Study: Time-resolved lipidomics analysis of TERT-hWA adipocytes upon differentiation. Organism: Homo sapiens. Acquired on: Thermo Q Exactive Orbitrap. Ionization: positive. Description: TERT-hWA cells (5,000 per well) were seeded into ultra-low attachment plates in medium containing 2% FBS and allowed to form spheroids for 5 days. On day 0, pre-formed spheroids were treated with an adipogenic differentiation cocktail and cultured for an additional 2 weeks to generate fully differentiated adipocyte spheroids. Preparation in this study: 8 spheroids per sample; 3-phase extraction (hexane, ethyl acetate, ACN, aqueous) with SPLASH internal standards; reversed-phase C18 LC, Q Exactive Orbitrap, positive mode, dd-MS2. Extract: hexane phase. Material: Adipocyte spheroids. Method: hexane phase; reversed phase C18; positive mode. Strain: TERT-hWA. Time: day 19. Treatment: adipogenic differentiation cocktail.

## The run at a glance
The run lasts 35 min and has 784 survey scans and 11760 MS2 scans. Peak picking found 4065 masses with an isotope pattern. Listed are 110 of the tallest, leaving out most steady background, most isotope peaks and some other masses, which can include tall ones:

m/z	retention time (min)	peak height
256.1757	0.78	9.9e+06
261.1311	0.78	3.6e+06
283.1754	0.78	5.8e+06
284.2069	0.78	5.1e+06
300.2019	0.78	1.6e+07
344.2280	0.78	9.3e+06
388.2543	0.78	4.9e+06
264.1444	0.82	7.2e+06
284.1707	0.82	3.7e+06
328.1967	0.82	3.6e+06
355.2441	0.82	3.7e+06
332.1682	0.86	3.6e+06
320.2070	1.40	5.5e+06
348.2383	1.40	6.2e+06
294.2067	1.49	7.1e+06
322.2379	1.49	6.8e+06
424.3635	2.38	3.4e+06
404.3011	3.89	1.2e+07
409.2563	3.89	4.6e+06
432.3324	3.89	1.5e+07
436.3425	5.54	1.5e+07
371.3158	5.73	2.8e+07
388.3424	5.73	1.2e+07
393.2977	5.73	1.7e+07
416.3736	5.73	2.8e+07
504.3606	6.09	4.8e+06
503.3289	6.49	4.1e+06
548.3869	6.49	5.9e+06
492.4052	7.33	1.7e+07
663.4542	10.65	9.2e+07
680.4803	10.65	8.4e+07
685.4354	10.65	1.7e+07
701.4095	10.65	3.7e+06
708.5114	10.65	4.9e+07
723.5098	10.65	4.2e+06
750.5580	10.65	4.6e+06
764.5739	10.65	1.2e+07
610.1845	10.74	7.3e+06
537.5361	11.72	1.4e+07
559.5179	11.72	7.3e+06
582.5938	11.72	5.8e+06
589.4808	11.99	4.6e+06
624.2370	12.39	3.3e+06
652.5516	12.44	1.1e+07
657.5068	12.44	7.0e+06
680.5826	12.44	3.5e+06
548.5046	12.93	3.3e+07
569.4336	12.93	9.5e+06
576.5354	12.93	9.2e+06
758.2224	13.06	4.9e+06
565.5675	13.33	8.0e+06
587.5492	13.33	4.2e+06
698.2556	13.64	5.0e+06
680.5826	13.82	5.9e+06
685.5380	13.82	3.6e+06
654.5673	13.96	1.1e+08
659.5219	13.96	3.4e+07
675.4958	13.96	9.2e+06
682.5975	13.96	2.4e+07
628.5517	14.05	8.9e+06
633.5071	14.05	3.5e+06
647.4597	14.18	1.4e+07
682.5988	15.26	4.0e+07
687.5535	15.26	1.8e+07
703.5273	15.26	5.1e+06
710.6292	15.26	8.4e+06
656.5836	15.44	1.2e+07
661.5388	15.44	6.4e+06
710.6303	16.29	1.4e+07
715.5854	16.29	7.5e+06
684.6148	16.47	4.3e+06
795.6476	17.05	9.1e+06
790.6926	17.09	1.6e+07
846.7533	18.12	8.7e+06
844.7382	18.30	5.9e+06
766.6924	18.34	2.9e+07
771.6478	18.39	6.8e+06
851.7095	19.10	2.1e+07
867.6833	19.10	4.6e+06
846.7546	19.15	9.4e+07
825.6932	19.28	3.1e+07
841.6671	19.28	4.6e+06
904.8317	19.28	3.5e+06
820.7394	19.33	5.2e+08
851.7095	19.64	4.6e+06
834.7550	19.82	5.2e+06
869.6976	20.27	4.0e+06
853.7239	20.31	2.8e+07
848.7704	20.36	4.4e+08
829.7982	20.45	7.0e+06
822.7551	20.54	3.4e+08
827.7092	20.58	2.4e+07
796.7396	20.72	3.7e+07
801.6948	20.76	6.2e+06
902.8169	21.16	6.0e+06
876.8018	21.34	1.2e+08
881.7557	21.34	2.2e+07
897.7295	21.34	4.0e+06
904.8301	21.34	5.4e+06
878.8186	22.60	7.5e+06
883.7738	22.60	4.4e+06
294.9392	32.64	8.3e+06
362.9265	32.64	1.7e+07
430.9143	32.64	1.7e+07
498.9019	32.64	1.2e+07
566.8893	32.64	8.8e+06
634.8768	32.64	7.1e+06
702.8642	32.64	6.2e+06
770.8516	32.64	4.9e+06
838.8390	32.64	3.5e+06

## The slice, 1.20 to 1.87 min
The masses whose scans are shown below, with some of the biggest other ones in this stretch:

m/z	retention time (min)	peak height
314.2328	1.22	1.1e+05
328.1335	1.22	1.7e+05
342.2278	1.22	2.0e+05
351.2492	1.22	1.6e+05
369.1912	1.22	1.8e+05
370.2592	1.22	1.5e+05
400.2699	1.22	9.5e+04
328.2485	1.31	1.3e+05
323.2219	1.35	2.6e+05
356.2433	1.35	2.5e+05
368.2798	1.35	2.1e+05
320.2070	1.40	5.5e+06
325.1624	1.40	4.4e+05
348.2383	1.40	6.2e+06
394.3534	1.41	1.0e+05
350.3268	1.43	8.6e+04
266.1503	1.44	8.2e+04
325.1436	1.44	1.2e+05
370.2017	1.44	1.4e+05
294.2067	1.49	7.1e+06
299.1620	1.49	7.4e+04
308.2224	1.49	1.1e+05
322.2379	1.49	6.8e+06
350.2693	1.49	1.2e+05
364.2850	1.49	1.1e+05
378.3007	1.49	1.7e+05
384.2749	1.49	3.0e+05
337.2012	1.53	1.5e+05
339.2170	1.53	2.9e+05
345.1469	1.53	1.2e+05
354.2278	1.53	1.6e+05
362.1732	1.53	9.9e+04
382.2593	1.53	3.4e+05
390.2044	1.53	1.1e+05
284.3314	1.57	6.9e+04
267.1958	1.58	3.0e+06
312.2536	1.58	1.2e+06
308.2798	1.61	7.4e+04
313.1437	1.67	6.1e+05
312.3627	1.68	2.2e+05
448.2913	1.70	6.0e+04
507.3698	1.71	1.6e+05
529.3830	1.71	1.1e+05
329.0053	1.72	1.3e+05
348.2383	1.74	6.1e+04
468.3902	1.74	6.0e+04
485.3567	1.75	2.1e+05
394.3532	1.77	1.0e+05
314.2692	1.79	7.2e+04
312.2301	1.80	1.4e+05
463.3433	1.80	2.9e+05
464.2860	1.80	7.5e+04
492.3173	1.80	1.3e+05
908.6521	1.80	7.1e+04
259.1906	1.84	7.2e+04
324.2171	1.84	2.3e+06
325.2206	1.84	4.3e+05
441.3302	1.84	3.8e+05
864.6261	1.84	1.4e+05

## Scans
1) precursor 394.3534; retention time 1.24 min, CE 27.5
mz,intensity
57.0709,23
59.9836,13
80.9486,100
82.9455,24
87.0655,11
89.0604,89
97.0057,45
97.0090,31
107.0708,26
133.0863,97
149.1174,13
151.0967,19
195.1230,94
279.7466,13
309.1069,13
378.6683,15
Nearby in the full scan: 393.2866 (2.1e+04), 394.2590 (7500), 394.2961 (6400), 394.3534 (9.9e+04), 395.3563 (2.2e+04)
Ion C21H48NO5+, likely [M+NH4]+ of C21H44O5; structure open. Estimated probability 0.90. Likely class: Organooxygen compounds.
Possible structures for C21H44O5 [M+NH4]+ (probability): 0.23 2-[2-[2-(2-tridecoxyethoxy)ethoxy]ethoxy]ethanol, CCCCCCCCCCCCCOCCOCCOCCOCCO; 0.04 CCCCCCCCCCCC(C)OCCOCCOCCOCCO (in silico); 0.73 something else
Peak assignments: 57.0709 = C4H9+; 107.0708 = C4H11O3+; 149.1174 = C7H17O3+; 151.0967 = C6H15O4+; 195.1230 = C8H19O5+

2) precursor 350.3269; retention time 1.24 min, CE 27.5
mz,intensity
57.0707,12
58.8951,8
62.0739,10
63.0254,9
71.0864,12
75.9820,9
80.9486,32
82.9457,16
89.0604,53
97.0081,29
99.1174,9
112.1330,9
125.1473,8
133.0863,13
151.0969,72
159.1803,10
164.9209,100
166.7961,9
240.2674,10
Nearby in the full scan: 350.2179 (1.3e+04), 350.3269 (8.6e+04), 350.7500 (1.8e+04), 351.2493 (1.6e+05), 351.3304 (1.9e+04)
Ion formula probably C19H44NO4+. This scan alone may not settle the call. Much of the strong signal is not assigned to this ion.

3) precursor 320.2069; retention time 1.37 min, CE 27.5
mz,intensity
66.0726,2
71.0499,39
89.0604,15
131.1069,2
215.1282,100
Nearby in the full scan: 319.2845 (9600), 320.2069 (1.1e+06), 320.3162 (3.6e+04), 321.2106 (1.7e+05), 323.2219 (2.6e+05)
The ion is C15H30NO6+. Estimated probability 1.00.
Peak assignments: 71.0499 = C4H7O+; 89.0604 = C4H9O2+; 215.1282 = C11H19O4+

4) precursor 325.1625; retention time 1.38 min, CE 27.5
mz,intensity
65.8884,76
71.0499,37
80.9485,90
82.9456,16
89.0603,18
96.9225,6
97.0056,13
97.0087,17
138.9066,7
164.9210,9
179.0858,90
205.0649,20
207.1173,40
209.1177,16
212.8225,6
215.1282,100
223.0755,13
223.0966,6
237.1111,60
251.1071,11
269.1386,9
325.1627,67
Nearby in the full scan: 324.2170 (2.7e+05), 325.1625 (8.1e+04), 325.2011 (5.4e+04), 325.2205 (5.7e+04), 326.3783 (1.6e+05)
[M+Na]+ of C15H26O6, probably Tributyrin (C4:0), CCCC(=O)OCC(COC(=O)CCC)OC(=O)CCC. Much of the strong signal is not assigned to this ion. The spectrum may be mixed.

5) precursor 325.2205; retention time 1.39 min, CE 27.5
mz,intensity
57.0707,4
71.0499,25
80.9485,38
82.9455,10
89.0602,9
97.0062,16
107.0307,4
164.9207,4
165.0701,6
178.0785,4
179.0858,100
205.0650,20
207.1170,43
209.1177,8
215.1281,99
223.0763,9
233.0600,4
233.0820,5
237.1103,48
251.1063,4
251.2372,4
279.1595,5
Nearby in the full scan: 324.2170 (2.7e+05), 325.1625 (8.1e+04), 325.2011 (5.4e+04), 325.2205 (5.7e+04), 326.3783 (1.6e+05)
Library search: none. Formula: undetermined. Low-mass fragments fit 89.0602 C4H9O2+, 71.0499 C4H7O+. The spectrum may be mixed.

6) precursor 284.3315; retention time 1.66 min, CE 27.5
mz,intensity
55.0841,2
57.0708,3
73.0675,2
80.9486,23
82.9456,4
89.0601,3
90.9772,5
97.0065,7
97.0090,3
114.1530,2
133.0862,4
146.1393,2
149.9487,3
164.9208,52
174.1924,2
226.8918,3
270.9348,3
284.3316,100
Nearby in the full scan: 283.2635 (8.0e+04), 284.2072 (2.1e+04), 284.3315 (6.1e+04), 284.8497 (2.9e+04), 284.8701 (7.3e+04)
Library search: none. Formula: undetermined. The spectrum may be mixed.

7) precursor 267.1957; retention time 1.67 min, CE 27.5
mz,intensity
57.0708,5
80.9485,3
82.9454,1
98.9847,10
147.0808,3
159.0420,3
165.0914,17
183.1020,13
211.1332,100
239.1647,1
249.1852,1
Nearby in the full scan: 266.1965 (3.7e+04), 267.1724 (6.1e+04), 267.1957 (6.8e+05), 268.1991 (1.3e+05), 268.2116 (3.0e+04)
The ion is C16H27O3+. Estimated probability 0.99.
Peak assignments: 57.0708 = C4H9+; 165.0914 = C10H13O2+; 183.1020 = C10H15O3+ (C6H12 lost); 211.1332 = C12H19O3+ (C4H8 lost)

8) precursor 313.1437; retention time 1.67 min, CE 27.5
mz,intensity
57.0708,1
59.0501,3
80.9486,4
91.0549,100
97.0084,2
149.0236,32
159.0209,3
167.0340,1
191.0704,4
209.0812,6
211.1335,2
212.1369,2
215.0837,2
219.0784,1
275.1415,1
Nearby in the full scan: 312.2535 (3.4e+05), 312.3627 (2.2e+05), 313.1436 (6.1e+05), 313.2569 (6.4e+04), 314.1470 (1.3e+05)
Likely Benzyl butyl phthalate, CCCCOC(=O)c1ccccc1C(=O)OCc1ccccc1 or a close isomer (C19H20O4, [M+H]+). Estimated probability 0.83.
Peak assignments: 91.0549 = C7H7+; 149.0236 = C8H5O3+; 209.0812 = C11H13O4+

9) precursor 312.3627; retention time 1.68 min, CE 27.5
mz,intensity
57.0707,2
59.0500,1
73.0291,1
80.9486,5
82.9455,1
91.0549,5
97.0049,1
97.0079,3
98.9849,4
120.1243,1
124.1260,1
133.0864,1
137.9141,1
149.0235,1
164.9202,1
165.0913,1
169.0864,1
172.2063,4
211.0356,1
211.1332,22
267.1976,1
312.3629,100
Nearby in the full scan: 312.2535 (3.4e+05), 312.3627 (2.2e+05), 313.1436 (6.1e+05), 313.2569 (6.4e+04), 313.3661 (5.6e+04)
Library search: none. Formula: undetermined. Low-mass fragments fit 172.2063 C11H26N+, 91.0549 C7H7+, 73.0291 C3H5O2+. Possible markers: 91.0549 (benzyl or tropylium). The spectrum may be mixed.

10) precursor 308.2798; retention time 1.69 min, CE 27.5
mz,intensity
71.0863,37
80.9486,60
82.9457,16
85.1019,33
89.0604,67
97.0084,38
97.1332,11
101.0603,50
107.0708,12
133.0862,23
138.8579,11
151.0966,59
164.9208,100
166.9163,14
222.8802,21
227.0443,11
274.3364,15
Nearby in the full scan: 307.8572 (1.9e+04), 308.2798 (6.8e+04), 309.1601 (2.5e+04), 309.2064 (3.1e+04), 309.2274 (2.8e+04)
Ion C16H38NO4+, likely [M+NH4]+ of C16H34O4; structure open. Much of the strong signal is not assigned to this ion. The spectrum may be mixed.

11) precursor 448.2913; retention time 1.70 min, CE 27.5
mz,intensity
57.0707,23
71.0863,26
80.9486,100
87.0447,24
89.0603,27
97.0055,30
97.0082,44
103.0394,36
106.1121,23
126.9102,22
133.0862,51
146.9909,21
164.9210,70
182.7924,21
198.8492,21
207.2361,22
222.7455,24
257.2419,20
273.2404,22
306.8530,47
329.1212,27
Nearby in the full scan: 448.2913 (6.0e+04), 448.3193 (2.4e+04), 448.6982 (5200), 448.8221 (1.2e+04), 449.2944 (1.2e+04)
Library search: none. Formula: undetermined. Low-mass fragments fit 133.0862 C6H13O3+, 103.0394 C4H7O3+, 89.0603 C4H9O2+, 87.0447 C4H7O2+. Possible markers: 133.0862 (polyethylene glycol unit), 89.0603 (polyethylene glycol unit).

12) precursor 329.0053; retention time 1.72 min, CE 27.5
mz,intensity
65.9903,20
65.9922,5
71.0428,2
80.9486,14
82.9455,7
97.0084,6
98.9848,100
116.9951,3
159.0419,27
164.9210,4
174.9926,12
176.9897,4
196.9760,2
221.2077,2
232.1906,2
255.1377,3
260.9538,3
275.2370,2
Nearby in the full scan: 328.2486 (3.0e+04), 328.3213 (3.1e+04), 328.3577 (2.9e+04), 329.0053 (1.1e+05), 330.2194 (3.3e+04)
Ion formula probably C9H19Cl3O4P+. The selected precursor is its M+2 isotope peak.

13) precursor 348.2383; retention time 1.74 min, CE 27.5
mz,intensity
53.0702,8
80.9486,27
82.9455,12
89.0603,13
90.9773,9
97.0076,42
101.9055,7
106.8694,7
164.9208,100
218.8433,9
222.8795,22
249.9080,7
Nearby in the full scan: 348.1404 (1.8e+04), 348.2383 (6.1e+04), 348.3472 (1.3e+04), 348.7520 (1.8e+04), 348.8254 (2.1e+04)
Ion formula probably C17H34NO6+. The call may need more than this one scan. Much of the strong signal is not assigned to this ion. The spectrum may be mixed.

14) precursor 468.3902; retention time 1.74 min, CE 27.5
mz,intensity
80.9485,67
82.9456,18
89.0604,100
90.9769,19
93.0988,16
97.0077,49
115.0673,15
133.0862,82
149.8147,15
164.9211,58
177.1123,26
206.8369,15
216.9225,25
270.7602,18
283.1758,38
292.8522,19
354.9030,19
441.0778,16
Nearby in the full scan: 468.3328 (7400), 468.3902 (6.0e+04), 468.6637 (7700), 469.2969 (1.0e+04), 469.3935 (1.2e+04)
Tentatively Hexaethylene glycol monododecyl ether, CCCCCCCCCCCCOCCOCCOCCOCCOCCOCCO or a related isomer (C24H50O7, [M+NH4]+). Much of the strong signal is not assigned to this ion.

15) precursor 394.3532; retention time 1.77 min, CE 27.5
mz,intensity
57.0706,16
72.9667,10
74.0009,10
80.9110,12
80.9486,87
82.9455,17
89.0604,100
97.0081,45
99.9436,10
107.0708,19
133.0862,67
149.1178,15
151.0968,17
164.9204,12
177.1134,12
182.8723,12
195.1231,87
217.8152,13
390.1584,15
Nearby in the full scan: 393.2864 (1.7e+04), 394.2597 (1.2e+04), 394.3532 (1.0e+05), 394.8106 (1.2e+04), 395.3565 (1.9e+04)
Ion C21H48NO5+, likely [M+NH4]+ of C21H44O5; structure open. Estimated probability 0.90. Likely class: Organooxygen compounds.
Possible structures for C21H44O5 [M+NH4]+ (probability): 0.23 2-[2-[2-(2-tridecoxyethoxy)ethoxy]ethoxy]ethanol, CCCCCCCCCCCCCOCCOCCOCCOCCO; 0.04 CCCCCCCCCCCC(C)OCCOCCOCCOCCO (in silico); 0.73 something else
Peak assignments: 57.0706 = C4H9+; 107.0708 = C4H11O3+; 149.1178 = C7H17O3+; 151.0968 = C6H15O4+; 195.1231 = C8H19O5+

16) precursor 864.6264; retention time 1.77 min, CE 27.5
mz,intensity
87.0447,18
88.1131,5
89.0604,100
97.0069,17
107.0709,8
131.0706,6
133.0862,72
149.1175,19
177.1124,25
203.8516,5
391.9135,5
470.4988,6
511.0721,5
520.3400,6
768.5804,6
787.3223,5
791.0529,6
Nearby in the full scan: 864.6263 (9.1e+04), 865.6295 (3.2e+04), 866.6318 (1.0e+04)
Ion formula probably C42H90NO16+. Estimated probability 0.67.
Possible structures for C42H86O16 [M+NH4]+ (probability): 0.52 CCCCCCCCCCCCOCCOCCOCCOCCOCCOCCOCCOCCOCCOCCOCCOCCOCCOCCOCCO; 0.48 something else
Peak assignments: 87.0447 = C4H7O2+; 89.0604 = C4H9O2+; 107.0709 = C4H11O3+; 131.0706 = C6H11O3+; 133.0862 = C6H13O3+; 149.1175 = C7H17O3+; 177.1124 = C8H17O4+

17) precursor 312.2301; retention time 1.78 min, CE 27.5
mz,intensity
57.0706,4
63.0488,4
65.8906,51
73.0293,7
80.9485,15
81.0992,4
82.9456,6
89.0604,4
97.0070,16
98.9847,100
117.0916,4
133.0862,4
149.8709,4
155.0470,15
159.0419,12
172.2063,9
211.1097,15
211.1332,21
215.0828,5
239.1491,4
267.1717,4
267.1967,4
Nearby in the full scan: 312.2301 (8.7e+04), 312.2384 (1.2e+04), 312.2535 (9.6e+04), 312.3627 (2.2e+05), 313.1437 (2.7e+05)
Ion formula probably C14H35NO4P+. Estimated probability 0.71. Likely class: Organic phosphoric acids and derivatives. This scan alone may not settle the call. The spectrum may be mixed.
Peak assignments: 57.0706 = C4H9+; 98.9847 = H4O4P+; 155.0470 = C4H12O4P+; 172.2063 = C11H26N+; 211.1097 = C8H20O4P+

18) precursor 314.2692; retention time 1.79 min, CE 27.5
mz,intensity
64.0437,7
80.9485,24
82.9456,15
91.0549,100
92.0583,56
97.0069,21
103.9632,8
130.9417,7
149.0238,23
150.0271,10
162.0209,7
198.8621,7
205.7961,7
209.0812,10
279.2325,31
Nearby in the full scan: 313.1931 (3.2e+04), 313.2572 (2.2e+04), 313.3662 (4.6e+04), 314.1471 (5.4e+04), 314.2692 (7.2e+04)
Tentatively the lipid FA 18:2;O (C18H32O3, [M+NH4]+). The spectrum may be mixed.

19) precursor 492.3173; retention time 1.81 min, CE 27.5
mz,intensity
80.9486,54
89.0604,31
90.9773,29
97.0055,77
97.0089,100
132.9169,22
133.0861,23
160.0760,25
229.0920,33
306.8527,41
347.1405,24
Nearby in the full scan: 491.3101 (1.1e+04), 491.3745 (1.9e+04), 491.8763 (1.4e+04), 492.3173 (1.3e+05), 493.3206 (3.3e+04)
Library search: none. Formula: undetermined. Low-mass fragments fit 133.0861 C6H13O3+, 89.0604 C4H9O2+. Possible markers: 133.0861 (polyethylene glycol unit), 89.0604 (polyethylene glycol unit).

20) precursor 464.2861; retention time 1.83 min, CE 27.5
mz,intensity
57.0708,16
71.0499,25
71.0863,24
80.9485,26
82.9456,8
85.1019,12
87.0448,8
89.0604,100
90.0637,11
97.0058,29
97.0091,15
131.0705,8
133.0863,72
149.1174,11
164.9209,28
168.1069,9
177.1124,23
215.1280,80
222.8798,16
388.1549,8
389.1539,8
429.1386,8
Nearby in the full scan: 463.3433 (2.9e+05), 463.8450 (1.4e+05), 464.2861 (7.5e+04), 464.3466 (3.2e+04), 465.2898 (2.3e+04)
Ion formula probably C22H42NO9+. Estimated probability 0.51. The spectrum may be mixed.
Peak assignments: 57.0708 = C4H9+; 71.0499 = C4H7O+; 71.0863 = C5H11+; 85.1019 = C6H13+; 87.0448 = C4H7O2+; 89.0604 = C4H9O2+; 131.0705 = C6H11O3+; 133.0863 = C6H13O3+; 149.1174 = C7H17O3+; 177.1124 = C8H17O4+; 215.1280 = C11H19O4+

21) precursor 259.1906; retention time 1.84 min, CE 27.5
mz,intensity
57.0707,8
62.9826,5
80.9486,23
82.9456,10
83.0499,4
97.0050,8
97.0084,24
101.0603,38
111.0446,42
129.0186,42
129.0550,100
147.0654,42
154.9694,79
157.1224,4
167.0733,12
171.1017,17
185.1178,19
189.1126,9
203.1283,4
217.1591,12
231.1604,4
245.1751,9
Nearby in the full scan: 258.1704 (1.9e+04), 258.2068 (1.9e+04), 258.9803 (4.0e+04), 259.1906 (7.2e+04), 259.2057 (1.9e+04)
Ion C14H27O4+, likely [M+H]+ of C14H26O4; structure open. Estimated probability 0.96. Likely class: Fatty Acyls. The spectrum may be mixed.
Peak assignments: 57.0707 = C4H9+; 83.0499 = C5H7O+; 101.0603 = C5H9O2+; 111.0446 = C6H7O2+; 129.0550 = C6H9O3+; 147.0654 = C6H11O4+; 157.1224 = C9H17O2+; 171.1017 = C9H15O3+ (C5H12O lost); 185.1178 = C10H17O3+ (C4H10O lost); 189.1126 = C9H17O4+ (C5H10 lost); 231.1604 = C12H23O4+ (C2H4 lost); 245.1751 = C13H25O4+ (CH2 lost)

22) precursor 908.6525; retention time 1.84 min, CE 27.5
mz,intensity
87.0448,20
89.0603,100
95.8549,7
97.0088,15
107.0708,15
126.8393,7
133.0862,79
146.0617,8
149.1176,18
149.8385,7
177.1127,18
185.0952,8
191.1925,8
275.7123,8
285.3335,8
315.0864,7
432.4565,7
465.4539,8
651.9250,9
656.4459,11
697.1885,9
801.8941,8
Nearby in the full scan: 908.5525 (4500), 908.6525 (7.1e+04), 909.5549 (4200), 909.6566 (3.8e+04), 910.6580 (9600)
Ion C44H94NO17+, likely [M+NH4]+ of C44H90O17; structure open. Estimated probability 0.72.
Possible structures for C44H90O17 [M+NH4]+ (probability): 0.44 CCCCCCCCCCCCOCCOCCOCCOCCOCCOCCOCCOCCOCCOCCOCCOCCOCCOCCOCCOCCO; 0.56 something else
Peak assignments: 87.0448 = C4H7O2+; 89.0603 = C4H9O2+; 107.0708 = C4H11O3+; 133.0862 = C6H13O3+; 149.1176 = C7H17O3+; 177.1127 = C8H17O4+; 432.4565 = C30H58N+

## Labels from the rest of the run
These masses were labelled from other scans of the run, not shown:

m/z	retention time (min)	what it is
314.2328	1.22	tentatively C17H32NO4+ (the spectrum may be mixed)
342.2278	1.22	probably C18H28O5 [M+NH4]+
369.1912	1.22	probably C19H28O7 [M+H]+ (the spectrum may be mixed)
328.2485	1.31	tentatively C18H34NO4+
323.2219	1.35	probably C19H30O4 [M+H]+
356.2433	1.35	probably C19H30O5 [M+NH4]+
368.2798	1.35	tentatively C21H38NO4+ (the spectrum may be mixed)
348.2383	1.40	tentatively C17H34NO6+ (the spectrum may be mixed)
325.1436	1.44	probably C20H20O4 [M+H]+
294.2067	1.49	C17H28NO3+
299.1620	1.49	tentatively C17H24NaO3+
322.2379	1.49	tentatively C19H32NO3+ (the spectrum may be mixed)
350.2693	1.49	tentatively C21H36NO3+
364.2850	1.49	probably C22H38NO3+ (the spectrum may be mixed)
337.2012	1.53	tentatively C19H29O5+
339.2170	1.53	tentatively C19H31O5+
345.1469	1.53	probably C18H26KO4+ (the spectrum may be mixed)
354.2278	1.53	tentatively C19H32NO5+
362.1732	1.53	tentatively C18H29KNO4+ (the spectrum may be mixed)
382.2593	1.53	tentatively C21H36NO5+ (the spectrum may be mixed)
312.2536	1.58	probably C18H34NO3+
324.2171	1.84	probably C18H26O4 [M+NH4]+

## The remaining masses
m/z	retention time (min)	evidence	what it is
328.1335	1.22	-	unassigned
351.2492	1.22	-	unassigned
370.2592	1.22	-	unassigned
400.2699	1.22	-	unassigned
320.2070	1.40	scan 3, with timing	probably [M+NH4]+ of the molecule that gives 325.1624 (likely Tributyrin (C4:0))
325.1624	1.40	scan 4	likely Tributyrin (C4:0), C15H26O6 [M+Na]+ (the spectrum may be mixed)
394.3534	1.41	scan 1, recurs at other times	probably C21H44O5 [M+NH4]+ (perhaps background, or a peak's tail)
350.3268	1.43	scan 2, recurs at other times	tentatively C19H44NO4+ (the spectrum may be mixed) (perhaps background, or a peak's tail)
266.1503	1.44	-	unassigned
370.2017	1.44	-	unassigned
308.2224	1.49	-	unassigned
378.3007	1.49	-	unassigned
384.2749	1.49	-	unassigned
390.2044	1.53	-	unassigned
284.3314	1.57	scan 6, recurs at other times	unassigned (perhaps background, or a peak's tail)
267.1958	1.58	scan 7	C16H27O3+
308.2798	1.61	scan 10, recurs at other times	probably C16H34O4 [M+NH4]+ (the spectrum may be mixed) (perhaps background, or a peak's tail)
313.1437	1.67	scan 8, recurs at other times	likely Benzyl butyl phthalate or an isomer, C19H20O4 [M+H]+, usually a lab contaminant (perhaps background, or a peak's tail)
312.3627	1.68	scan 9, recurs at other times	unassigned (perhaps background, or a peak's tail)
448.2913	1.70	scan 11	unassigned
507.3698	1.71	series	likely an ethoxylated polymer, one of a series with steps of C2H4O
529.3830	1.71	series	likely an ethoxylated polymer, one of a series with steps of C2H4O
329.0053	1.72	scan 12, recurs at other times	perhaps an isotope peak of C9H19Cl3O4P+ (perhaps background, or a peak's tail)
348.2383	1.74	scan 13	tentatively C17H34NO6+ (the spectrum may be mixed)
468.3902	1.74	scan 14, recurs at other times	tentatively Hexaethylene glycol monododecyl ether or an isomer, C24H50O7 [M+NH4]+ (the spectrum may be mixed), usually a lab contaminant (perhaps background, or a peak's tail)
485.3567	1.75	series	likely an ethoxylated polymer, one of a series with steps of C2H4O
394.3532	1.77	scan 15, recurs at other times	probably C21H44O5 [M+NH4]+ (perhaps background, or a peak's tail)
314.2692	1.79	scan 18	tentatively FA 18:2;O, C18H32O3 [M+NH4]+ (the spectrum may be mixed)
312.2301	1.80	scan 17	tentatively C14H35NO4P+ (the spectrum may be mixed)
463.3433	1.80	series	likely an ethoxylated polymer, one of a series with steps of C2H4O
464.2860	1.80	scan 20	tentatively C22H42NO9+ (the spectrum may be mixed)
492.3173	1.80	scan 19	unassigned
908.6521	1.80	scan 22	probably C44H90O17 [M+NH4]+
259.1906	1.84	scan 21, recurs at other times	probably C14H26O4 [M+H]+ (the spectrum may be mixed) (perhaps background, or a peak's tail)
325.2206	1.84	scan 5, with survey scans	probably an isotope peak of 324.2171
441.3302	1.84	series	likely an ethoxylated polymer, one of a series with steps of C2H4O
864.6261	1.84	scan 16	tentatively C42H90NO16+, in a PEG-type series, so probably a contaminant

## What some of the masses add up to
- At 1.40 min, 2 masses probably come from one molecule, likely Tributyrin (C4:0) (C15H26O6): 325.1624 [M+Na]+ and 320.2070 [M+NH4]+.